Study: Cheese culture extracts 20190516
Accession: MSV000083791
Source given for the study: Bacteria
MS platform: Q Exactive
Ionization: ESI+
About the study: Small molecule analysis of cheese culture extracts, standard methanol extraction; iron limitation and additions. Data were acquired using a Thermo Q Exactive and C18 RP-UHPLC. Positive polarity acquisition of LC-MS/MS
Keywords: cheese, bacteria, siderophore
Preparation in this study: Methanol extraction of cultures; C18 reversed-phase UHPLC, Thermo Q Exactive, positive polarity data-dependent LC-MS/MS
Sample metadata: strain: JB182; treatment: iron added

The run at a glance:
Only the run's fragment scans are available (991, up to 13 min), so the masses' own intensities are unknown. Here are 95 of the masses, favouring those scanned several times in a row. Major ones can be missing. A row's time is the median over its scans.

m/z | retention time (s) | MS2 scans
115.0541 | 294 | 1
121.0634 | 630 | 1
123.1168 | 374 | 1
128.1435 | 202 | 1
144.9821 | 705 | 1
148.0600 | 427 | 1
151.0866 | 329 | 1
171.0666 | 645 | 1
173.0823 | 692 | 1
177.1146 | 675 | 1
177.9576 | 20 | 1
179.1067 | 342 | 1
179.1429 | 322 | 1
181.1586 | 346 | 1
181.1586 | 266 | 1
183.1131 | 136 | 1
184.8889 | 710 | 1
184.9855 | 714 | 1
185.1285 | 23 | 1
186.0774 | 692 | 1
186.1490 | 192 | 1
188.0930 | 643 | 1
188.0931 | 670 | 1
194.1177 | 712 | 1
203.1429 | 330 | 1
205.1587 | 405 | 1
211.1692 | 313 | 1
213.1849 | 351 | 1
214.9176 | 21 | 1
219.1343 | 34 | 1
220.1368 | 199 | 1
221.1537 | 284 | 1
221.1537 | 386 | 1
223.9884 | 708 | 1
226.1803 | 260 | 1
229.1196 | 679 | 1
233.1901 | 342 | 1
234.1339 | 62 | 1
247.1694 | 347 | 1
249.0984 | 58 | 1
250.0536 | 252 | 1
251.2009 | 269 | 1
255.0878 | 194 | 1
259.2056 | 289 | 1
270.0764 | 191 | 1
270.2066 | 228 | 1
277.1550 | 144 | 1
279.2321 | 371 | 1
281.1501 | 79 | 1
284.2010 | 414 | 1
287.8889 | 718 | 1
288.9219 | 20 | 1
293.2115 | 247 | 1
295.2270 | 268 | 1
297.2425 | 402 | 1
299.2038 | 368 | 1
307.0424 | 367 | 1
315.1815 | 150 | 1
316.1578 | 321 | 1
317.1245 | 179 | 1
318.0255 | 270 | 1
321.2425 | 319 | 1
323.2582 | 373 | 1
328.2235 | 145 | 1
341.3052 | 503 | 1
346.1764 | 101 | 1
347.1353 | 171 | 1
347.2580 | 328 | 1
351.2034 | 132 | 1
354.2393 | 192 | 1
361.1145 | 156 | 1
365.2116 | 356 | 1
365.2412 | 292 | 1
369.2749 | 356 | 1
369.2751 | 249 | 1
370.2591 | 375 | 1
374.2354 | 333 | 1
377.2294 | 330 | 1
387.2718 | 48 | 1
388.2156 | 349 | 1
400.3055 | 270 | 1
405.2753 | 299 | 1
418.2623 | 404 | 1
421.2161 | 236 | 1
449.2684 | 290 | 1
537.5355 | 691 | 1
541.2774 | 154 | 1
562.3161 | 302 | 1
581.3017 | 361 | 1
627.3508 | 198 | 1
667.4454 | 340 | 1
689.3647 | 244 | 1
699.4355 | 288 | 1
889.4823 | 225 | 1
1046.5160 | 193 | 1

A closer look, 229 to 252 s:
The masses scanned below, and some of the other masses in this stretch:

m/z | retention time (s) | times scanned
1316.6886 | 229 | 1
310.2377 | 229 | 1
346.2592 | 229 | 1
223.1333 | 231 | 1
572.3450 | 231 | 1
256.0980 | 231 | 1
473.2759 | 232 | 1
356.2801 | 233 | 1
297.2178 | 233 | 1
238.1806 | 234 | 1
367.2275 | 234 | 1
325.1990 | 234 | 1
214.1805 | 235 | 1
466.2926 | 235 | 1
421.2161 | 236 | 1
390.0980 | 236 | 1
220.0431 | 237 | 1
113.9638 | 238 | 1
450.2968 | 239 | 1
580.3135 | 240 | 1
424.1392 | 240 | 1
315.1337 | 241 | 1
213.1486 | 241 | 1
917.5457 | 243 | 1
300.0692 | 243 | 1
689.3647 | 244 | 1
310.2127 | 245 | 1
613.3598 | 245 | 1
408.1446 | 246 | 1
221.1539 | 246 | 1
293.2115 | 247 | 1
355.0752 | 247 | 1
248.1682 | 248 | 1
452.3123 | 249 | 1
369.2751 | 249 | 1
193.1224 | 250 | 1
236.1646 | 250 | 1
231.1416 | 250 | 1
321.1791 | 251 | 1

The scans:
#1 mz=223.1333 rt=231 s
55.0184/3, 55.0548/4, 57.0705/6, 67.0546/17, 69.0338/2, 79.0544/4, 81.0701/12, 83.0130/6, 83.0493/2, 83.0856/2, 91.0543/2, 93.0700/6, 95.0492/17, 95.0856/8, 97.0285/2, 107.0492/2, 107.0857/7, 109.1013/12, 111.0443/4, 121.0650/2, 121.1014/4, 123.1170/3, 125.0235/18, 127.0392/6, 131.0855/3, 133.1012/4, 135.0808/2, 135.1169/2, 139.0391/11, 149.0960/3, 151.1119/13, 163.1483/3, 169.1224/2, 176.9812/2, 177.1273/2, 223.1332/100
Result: Best ion formula, uncertain: C13H19O3+. The call may need more than this one scan.
Assigned peaks: 223.1332 C13H19O3+ precursor; 177.1273 C12H17O+ (CH2O2 lost); 169.1224 C10H17O2+ (C3H2O lost); 151.1119 C10H15O+ (C3H4O2 lost); 149.0960 C10H13O+ (C3H6O2 lost); 139.0391 C7H7O3+ (C6H12 lost); 135.1169 C10H15+ (C3H4O3 lost); 135.0808 C9H11O+ (C4H8O2 lost); 133.1012 C10H13+ (C3H6O3 lost); 131.0855 C10H11+ (C3H8O3 lost); 127.0392 C6H7O3+ (C7H12 lost); 125.0235 C6H5O3+ (C7H14 lost); 123.1170 C9H15+; 121.1014 C9H13+; 121.0650 C8H9O+; 111.0443 C6H7O2+; 109.1013 C8H13+; 107.0857 C8H11+; 107.0492 C7H7O+; 97.0285 C5H5O2+; 95.0856 C7H11+; 95.0492 C6H7O+; 93.0700 C7H9+; 91.0543 C7H7+; 83.0856 C6H11+; 83.0493 C5H7O+; 83.0130 C4H3O2+; 81.0701 C6H9+; 79.0544 C6H7+; 69.0338 C4H5O+; 67.0546 C5H7+; 57.0705 C4H9+; 55.0548 C4H7+; 55.0184 C3H3O+

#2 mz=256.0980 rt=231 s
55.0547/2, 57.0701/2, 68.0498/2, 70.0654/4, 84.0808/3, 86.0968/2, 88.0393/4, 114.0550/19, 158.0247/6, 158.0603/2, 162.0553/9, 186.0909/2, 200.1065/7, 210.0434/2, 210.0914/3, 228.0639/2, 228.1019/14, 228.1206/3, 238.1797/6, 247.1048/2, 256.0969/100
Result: Best ion formula, uncertain: C15H14NO3+. This scan alone may not settle the call.
Assigned peaks: 256.0969 C15H14NO3+ precursor; 228.1019 C14H14NO2+ (CO lost); 210.0914 C14H12NO+ (CH2O2 lost); 200.1065 C13H14NO+ (C2O2 lost); 186.0909 C12H12NO+ (C3H2O2 lost); 162.0553 C9H8NO2+ (C6H6O lost); 158.0603 C10H8NO+ (C5H6O2 lost); 114.0550 C5H8NO2+; 88.0393 C3H6NO2+; 70.0654 C4H8N+; 68.0498 C4H6N+; 55.0547 C4H7+

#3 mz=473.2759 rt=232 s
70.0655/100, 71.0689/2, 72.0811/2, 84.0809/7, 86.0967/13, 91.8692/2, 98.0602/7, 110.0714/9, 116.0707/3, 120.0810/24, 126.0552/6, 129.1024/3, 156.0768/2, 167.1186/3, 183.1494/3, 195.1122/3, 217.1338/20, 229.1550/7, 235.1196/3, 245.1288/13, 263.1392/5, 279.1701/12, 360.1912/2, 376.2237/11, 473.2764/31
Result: Ion C25H37N4O5+, likely [M+H]+ of C25H36N4O5; structure open. Class: Polypeptides.
Candidates for C25H36N4O5 [M+H]+, with the chance of each: 16% CC(C)CC(NC(=O)C(Cc1ccccc1)NC(=O)C1CCCN1C(=O)C1CCCN1)C(=O)O (in silico); 7% CCC(C)C(NC(=O)C(Cc1ccccc1)NC(=O)C1CCCN1C(=O)C1CCCN1)C(=O)O (in silico); 77% something else
Assigned peaks: 473.2764 C25H37N4O5+ precursor; 376.2237 C20H30N3O4+ (C5H7NO lost); 279.1701 C15H23N2O3+; 263.1392 C14H19N2O3+; 245.1288 C14H17N2O2+; 229.1550 C11H21N2O3+; 217.1338 C13H17N2O+; 126.0552 C6H8NO2+; 120.0810 C8H10N+; 110.0714 C5H8N3+; 98.0602 C5H8NO+; 86.0967 C5H12N+; 84.0809 C5H10N+; 70.0655 C4H8N+

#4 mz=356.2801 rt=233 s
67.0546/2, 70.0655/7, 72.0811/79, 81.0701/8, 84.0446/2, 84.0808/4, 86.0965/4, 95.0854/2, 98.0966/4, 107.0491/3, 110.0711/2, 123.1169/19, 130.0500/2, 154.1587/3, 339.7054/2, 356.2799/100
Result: Ion C20H38NO4+, likely [M+H]+ of C20H37NO4; structure open. Class: Fatty Acyls.
Candidates for C20H37NO4 [M+H]+, with the chance of each: 48% CN1C(C)(C)CC(OC(=O)CCCCCCCCC(=O)O)CC1(C)C; 10% CN1CCC(OC(=O)CCCCCCCCC(=O)O)C(C)(C)C1(C)C; 4% CN1CC(C)(C)C(OC(=O)CCCCCCCCC(=O)O)CC1(C)C; 38% something else
Assigned peaks: 356.2799 C20H38NO4+ precursor; 154.1587 C10H20N+; 123.1169 C9H15+; 98.0966 C6H12N+; 86.0965 C5H12N+; 84.0808 C5H10N+; 81.0701 C6H9+; 72.0811 C4H10N+; 70.0655 C4H8N+

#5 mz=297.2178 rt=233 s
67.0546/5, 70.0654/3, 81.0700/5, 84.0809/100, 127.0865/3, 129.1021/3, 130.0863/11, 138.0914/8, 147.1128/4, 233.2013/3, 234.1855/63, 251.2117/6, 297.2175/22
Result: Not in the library, but it fragments like FA 11:1 amide of lysine offset by -16.0313 = -CH4. That gives C16H28N2O3 ([M+H]+). Treat the relationship as a lead only.
Assigned peaks: 297.2175 C16H29N2O3+ precursor; 234.1855 C15H24NO+ (CH5NO2 lost); 147.1128 C6H15N2O2+; 130.0863 C6H12NO2+; 129.1021 C6H13N2O+; 84.0809 C5H10N+; 81.0700 C6H9+; 67.0546 C5H7+

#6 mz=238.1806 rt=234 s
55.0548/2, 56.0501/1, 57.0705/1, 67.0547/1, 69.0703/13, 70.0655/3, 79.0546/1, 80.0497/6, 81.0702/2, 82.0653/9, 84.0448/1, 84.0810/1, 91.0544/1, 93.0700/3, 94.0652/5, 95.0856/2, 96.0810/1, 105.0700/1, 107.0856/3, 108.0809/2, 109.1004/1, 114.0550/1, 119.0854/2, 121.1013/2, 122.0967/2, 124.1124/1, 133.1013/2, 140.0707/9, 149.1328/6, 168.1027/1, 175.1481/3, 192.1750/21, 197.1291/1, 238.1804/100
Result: Ion formula C14H24NO2+; adduct and structure open.
Assigned peaks: 238.1804 C14H24NO2+ precursor; 192.1750 C13H22N+ (CH2O2 lost); 175.1481 C13H19+ (CH5NO2 lost); 149.1328 C11H17+ (C3H7NO2 lost); 140.0707 C7H10NO2+ (C7H14 lost); 133.1013 C10H13+; 122.0967 C8H12N+; 121.1013 C9H13+; 119.0854 C9H11+; 108.0809 C7H10N+; 107.0856 C8H11+; 105.0700 C8H9+; 95.0856 C7H11+; 94.0652 C6H8N+; 93.0700 C7H9+; 82.0653 C5H8N+; 81.0702 C6H9+; 80.0497 C5H6N+; 79.0546 C6H7+; 70.0655 C4H8N+; 69.0703 C5H9+; 67.0547 C5H7+; 56.0501 C3H6N+; 55.0548 C4H7+

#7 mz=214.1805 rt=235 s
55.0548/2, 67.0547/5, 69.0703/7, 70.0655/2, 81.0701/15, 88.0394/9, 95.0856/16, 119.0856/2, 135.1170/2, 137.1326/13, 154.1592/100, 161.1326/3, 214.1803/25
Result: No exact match. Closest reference: FA 12:1;O ([M+H]+ 215.1642), shifted by -0.9840 (+HN -O). Ion C12H24NO2+, neutral C12H23NO2. Reads as O replaced by NH (such as acid to amide). The scaffold is a hypothesis.
Assigned peaks: 214.1803 C12H24NO2+ precursor; 161.1326 C12H17+ (2 H2O + NH3 lost); 154.1592 C10H20N+ (C2H4O2 lost); 137.1326 C10H17+ (C2H7NO2 lost); 135.1170 C10H15+; 119.0856 C9H11+; 95.0856 C7H11+; 81.0701 C6H9+; 70.0655 C4H8N+; 69.0703 C5H9+; 67.0547 C5H7+; 55.0548 C4H7+

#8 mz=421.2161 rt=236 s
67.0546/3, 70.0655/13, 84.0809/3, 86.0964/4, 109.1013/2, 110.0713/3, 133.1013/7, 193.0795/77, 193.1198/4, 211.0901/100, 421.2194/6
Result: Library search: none. Ranked ion formulas (unconfirmed): C22H33N2O4S+, score 0.28. By mass alone: 133.1013 C10H13+, 70.0655 C4H8N+.

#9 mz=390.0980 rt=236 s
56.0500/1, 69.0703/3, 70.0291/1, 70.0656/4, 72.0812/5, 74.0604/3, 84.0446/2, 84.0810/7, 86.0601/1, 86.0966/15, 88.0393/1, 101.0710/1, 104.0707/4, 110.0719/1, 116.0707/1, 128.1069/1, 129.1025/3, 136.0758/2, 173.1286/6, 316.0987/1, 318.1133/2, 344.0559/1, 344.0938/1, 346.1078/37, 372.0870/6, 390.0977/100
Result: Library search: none. Ranked ion formulas (unconfirmed): C16H22Cl2N3O4+, score 0.63; C15H16N7O4S+, score 0.14. Top candidate: [M+H]+ of C16H21Cl2N3O4. Assuming C16H22Cl2N3O4+: assigned ions: 372.0870 C16H20Cl2N3O3+, 346.1078 C15H22Cl2N3O2+, 318.1133 C14H22Cl2N3O+, 173.1286 C8H17N2O2+, 136.0758 C8H10NO+, 129.1025 C6H13N2O+, 104.0707 C4H10NO2+, 86.0966 C5H12N+, 84.0810 C5H10N+, 84.0446 C4H6NO+, 74.0604 C3H8NO+, 72.0812 C4H10N+, 70.0656 C4H8N+, 69.0703 C5H9+. Precursor loses H2O to 372.0870, CO2 to 346.1078.

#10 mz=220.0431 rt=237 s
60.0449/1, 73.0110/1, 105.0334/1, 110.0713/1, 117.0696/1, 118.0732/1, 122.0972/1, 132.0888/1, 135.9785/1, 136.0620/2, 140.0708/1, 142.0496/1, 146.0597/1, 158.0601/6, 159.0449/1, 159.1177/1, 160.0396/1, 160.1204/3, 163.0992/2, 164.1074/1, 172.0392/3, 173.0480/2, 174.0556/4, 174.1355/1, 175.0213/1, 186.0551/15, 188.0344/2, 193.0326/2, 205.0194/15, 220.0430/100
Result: Likely metal adduct ion.

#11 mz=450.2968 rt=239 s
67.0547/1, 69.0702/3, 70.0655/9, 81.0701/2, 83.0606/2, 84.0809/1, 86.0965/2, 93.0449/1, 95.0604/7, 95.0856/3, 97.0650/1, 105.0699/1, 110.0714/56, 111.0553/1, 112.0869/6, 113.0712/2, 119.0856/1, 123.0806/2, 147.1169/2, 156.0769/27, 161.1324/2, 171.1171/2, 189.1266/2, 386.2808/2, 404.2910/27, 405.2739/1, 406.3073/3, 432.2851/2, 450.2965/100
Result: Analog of FA 18:3 amide of histidine; mass difference +34.0055, +H2O2. So [M+H]+ of C24H39N3O5. Treat the relationship as a lead only.
Assigned peaks: 450.2965 C24H40N3O5+ precursor; 432.2851 C24H38N3O4+ (H2O lost); 404.2910 C23H38N3O3+ (CH2O2 lost); 156.0769 C6H10N3O2+; 119.0856 C9H11+; 112.0869 C5H10N3+; 110.0714 C5H8N3+; 105.0699 C8H9+; 95.0856 C7H11+; 95.0604 C5H7N2+; 93.0449 C5H5N2+; 83.0606 C4H7N2+; 81.0701 C6H9+; 69.0702 C5H9+; 67.0547 C5H7+

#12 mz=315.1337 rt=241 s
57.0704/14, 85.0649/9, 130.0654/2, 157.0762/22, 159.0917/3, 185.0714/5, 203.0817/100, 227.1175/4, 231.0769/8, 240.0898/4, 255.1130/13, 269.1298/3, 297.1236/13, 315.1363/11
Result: Best ion formula, uncertain: C17H19N2O4+.
Assigned peaks: 315.1363 C17H19N2O4+ precursor; 297.1236 C17H17N2O3+ (H2O lost); 255.1130 C15H15N2O2+ (C2H4O2 lost); 231.0769 C12H11N2O3+ (C5H8O lost); 227.1175 C14H15N2O+ (C3H4O3 lost); 203.0817 C11H11N2O2+; 185.0714 C11H9N2O+; 157.0762 C10H9N2+; 85.0649 C5H9O+; 57.0704 C4H9+

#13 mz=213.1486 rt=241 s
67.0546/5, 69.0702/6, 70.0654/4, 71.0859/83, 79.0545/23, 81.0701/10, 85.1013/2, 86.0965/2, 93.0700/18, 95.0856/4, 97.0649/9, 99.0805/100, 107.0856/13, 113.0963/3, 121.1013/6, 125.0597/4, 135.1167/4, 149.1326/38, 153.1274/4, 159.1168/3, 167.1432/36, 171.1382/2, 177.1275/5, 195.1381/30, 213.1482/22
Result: Ion formula C12H21O3+; adduct and structure open.
Assigned peaks: 213.1482 C12H21O3+ precursor; 195.1381 C12H19O2+ (H2O lost); 177.1275 C12H17O+ (2 H2O lost); 167.1432 C11H19O+ (CH2O2 lost); 149.1326 C11H17+ (CH2O2 + H2O lost); 135.1167 C10H15+ (C2H6O3 lost); 125.0597 C7H9O2+ (C5H12O lost); 121.1013 C9H13+ (C3H8O3 lost); 107.0856 C8H11+; 99.0805 C6H11O+; 97.0649 C6H9O+; 93.0700 C7H9+; 81.0701 C6H9+; 79.0545 C6H7+; 71.0859 C5H11+; 69.0702 C5H9+; 67.0546 C5H7+

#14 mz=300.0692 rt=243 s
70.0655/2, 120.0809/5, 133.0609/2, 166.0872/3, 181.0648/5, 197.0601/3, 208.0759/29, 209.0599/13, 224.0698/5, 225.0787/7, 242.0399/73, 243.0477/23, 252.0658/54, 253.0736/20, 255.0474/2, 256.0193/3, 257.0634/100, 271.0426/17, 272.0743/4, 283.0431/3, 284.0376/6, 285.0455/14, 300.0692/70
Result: Ion formula C16H14NO3S+; adduct and structure open.
Assigned peaks: 300.0692 C16H14NO3S+ precursor; 285.0455 C15H11NO3S+•; 284.0376 C15H10NO3S+ (CH4 lost); 271.0426 C15H11O3S+ (CH3N lost); 257.0634 C15H13O2S+ (HNCO lost); 253.0736 C15H11NO3+•; 252.0658 C15H10NO3+ (CH4S lost); 243.0477 C14H11O2S+ (C2H3NO lost); 242.0399 C14H10O2S+•; 209.0599 C14H9O2+ (C2H5NOS lost); 208.0759 C14H10NO+ (C2H4O2S lost); 181.0648 C13H9O+; 120.0809 C8H10N+

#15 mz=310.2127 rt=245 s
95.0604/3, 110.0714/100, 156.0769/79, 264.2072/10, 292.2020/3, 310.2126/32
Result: C10:0 N-Acyl Histidine, C16H27N3O3, [M+H]+, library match (level 2). SMILES CCCCCCCCCC(=O)NC(Cc1c[nH]cn1)C(=O)O Ambiguous: His-C10:0 (CCCCCCCCCC(=O)NC(Cc1ncc[nH]1)C(=O)O) fits too.
Assigned peaks: 310.2126 C16H28N3O3+ precursor; 292.2020 C16H26N3O2+ (H2O lost); 264.2072 C15H26N3O+ (CH2O2 lost); 156.0769 C6H10N3O2+; 110.0714 C5H8N3+; 95.0604 C5H7N2+

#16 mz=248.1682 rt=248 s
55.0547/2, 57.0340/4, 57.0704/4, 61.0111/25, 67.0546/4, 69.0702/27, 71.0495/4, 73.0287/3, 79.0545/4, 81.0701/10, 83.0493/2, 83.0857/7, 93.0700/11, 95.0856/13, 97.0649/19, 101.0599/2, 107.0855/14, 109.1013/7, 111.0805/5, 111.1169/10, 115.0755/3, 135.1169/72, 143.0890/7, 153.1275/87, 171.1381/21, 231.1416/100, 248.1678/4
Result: Ion formula C12H26NO2S+; adduct and structure open.
Assigned peaks: 248.1678 C12H26NO2S+ precursor; 231.1416 C12H23O2S+ (NH3 lost); 171.1381 C10H19O2+ (C2H7NS lost); 153.1275 C10H17O+; 143.0890 C8H15S+; 135.1169 C10H15+; 111.1169 C8H15+; 111.0805 C7H11O+; 109.1013 C8H13+; 107.0855 C8H11+; 97.0649 C6H9O+; 95.0856 C7H11+; 93.0700 C7H9+; 83.0857 C6H11+; 81.0701 C6H9+; 71.0495 C4H7O+; 69.0702 C5H9+; 61.0111 C2H5S+; 57.0704 C4H9+

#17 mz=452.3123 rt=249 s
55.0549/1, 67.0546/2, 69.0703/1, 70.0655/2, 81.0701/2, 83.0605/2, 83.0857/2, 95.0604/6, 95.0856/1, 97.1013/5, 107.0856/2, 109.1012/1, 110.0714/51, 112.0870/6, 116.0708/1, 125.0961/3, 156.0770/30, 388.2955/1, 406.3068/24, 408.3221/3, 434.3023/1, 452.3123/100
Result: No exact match. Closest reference: FA 14:1 amide of histidine ([M+H]+ 364.2595), shifted by +88.0524 (+C4H8O2). Likely C24H41N3O5, observed as [M+H]+. The scaffold is a hypothesis.
Assigned peaks: 452.3123 C24H42N3O5+ precursor; 434.3023 C24H40N3O4+ (H2O lost); 406.3068 C23H40N3O3+ (CH2O2 lost); 156.0770 C6H10N3O2+; 110.0714 C5H8N3+; 95.0856 C7H11+; 95.0604 C5H7N2+; 83.0605 C4H7N2+; 69.0703 C5H9+

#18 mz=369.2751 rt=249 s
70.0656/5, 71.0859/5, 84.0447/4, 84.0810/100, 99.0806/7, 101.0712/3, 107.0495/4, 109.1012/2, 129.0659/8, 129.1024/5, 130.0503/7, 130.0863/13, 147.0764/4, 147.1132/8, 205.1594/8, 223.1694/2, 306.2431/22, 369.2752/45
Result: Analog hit: FA 11:1 amide of lysine | [M+H]+ | delta +56.0262 | +C3H4O. Formula C20H36N2O4, [M+H]+. The link is tentative.
Assigned peaks: 369.2752 C20H37N2O4+ precursor; 306.2431 C19H32NO2+ (CH5NO2 lost); 205.1594 C14H21O+; 147.1132 C6H15N2O2+; 147.0764 C5H11N2O3+; 130.0863 C6H12NO2+; 129.1024 C6H13N2O+; 84.0810 C5H10N+

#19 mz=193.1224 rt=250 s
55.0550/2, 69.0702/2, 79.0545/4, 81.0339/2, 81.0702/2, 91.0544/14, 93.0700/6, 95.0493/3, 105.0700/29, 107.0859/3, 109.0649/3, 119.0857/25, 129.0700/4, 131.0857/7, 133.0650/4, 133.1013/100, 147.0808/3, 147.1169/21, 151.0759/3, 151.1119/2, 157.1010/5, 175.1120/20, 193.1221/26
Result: Ion formula C12H17O2+; adduct and structure open.
Assigned peaks: 193.1221 C12H17O2+ precursor; 175.1120 C12H15O+ (H2O lost); 157.1010 C12H13+ (2 H2O lost); 147.1169 C11H15+ (CH2O2 lost); 133.1013 C10H13+ (C2H4O2 lost); 133.0650 C9H9O+ (C3H8O lost); 131.0857 C10H11+ (C2H6O2 lost); 129.0700 C10H9+; 119.0857 C9H11+ (C3H6O2 lost); 105.0700 C8H9+ (C4H8O2 lost); 93.0700 C7H9+; 91.0544 C7H7+

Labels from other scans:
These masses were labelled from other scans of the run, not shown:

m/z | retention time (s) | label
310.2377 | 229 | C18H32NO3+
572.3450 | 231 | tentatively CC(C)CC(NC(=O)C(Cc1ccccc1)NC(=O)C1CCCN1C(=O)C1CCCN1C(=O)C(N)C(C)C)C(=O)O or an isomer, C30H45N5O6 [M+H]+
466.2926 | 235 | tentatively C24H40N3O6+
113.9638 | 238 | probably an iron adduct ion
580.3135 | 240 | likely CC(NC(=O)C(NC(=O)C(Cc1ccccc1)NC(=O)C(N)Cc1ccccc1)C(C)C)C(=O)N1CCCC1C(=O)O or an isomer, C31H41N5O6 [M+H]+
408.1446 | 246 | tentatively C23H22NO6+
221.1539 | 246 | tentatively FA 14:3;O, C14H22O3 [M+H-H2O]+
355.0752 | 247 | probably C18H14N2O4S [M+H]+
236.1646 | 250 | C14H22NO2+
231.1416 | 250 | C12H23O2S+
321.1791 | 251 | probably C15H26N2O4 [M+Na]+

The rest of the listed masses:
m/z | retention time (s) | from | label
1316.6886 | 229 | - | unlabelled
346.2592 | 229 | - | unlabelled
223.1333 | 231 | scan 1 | tentatively C13H19O3+
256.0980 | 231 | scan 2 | tentatively C15H14NO3+
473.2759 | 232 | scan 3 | probably C25H36N4O5 [M+H]+
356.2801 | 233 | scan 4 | probably C20H37NO4 [M+H]+
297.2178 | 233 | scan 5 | probably C16H28N2O3 [M+H]+
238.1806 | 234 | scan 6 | C14H24NO2+
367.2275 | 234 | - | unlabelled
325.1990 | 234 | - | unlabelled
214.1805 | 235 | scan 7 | probably C12H23NO2 [M+H]+
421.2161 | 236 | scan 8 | unlabelled
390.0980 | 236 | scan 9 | unlabelled
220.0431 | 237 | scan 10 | probably a metal adduct ion
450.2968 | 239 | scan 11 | probably C24H39N3O5 [M+H]+
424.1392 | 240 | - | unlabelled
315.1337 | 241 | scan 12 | tentatively C17H19N2O4+
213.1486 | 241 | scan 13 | C12H21O3+
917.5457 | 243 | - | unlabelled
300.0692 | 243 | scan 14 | C16H14NO3S+
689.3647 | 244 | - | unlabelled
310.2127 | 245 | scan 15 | putatively C10:0 N-Acyl Histidine or an isomer, C16H27N3O3 [M+H]+
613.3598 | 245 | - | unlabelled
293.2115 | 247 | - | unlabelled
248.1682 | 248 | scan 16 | C12H26NO2S+
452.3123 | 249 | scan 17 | probably C24H41N3O5 [M+H]+
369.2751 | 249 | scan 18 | probably C20H36N2O4 [M+H]+
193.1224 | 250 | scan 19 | C12H17O2+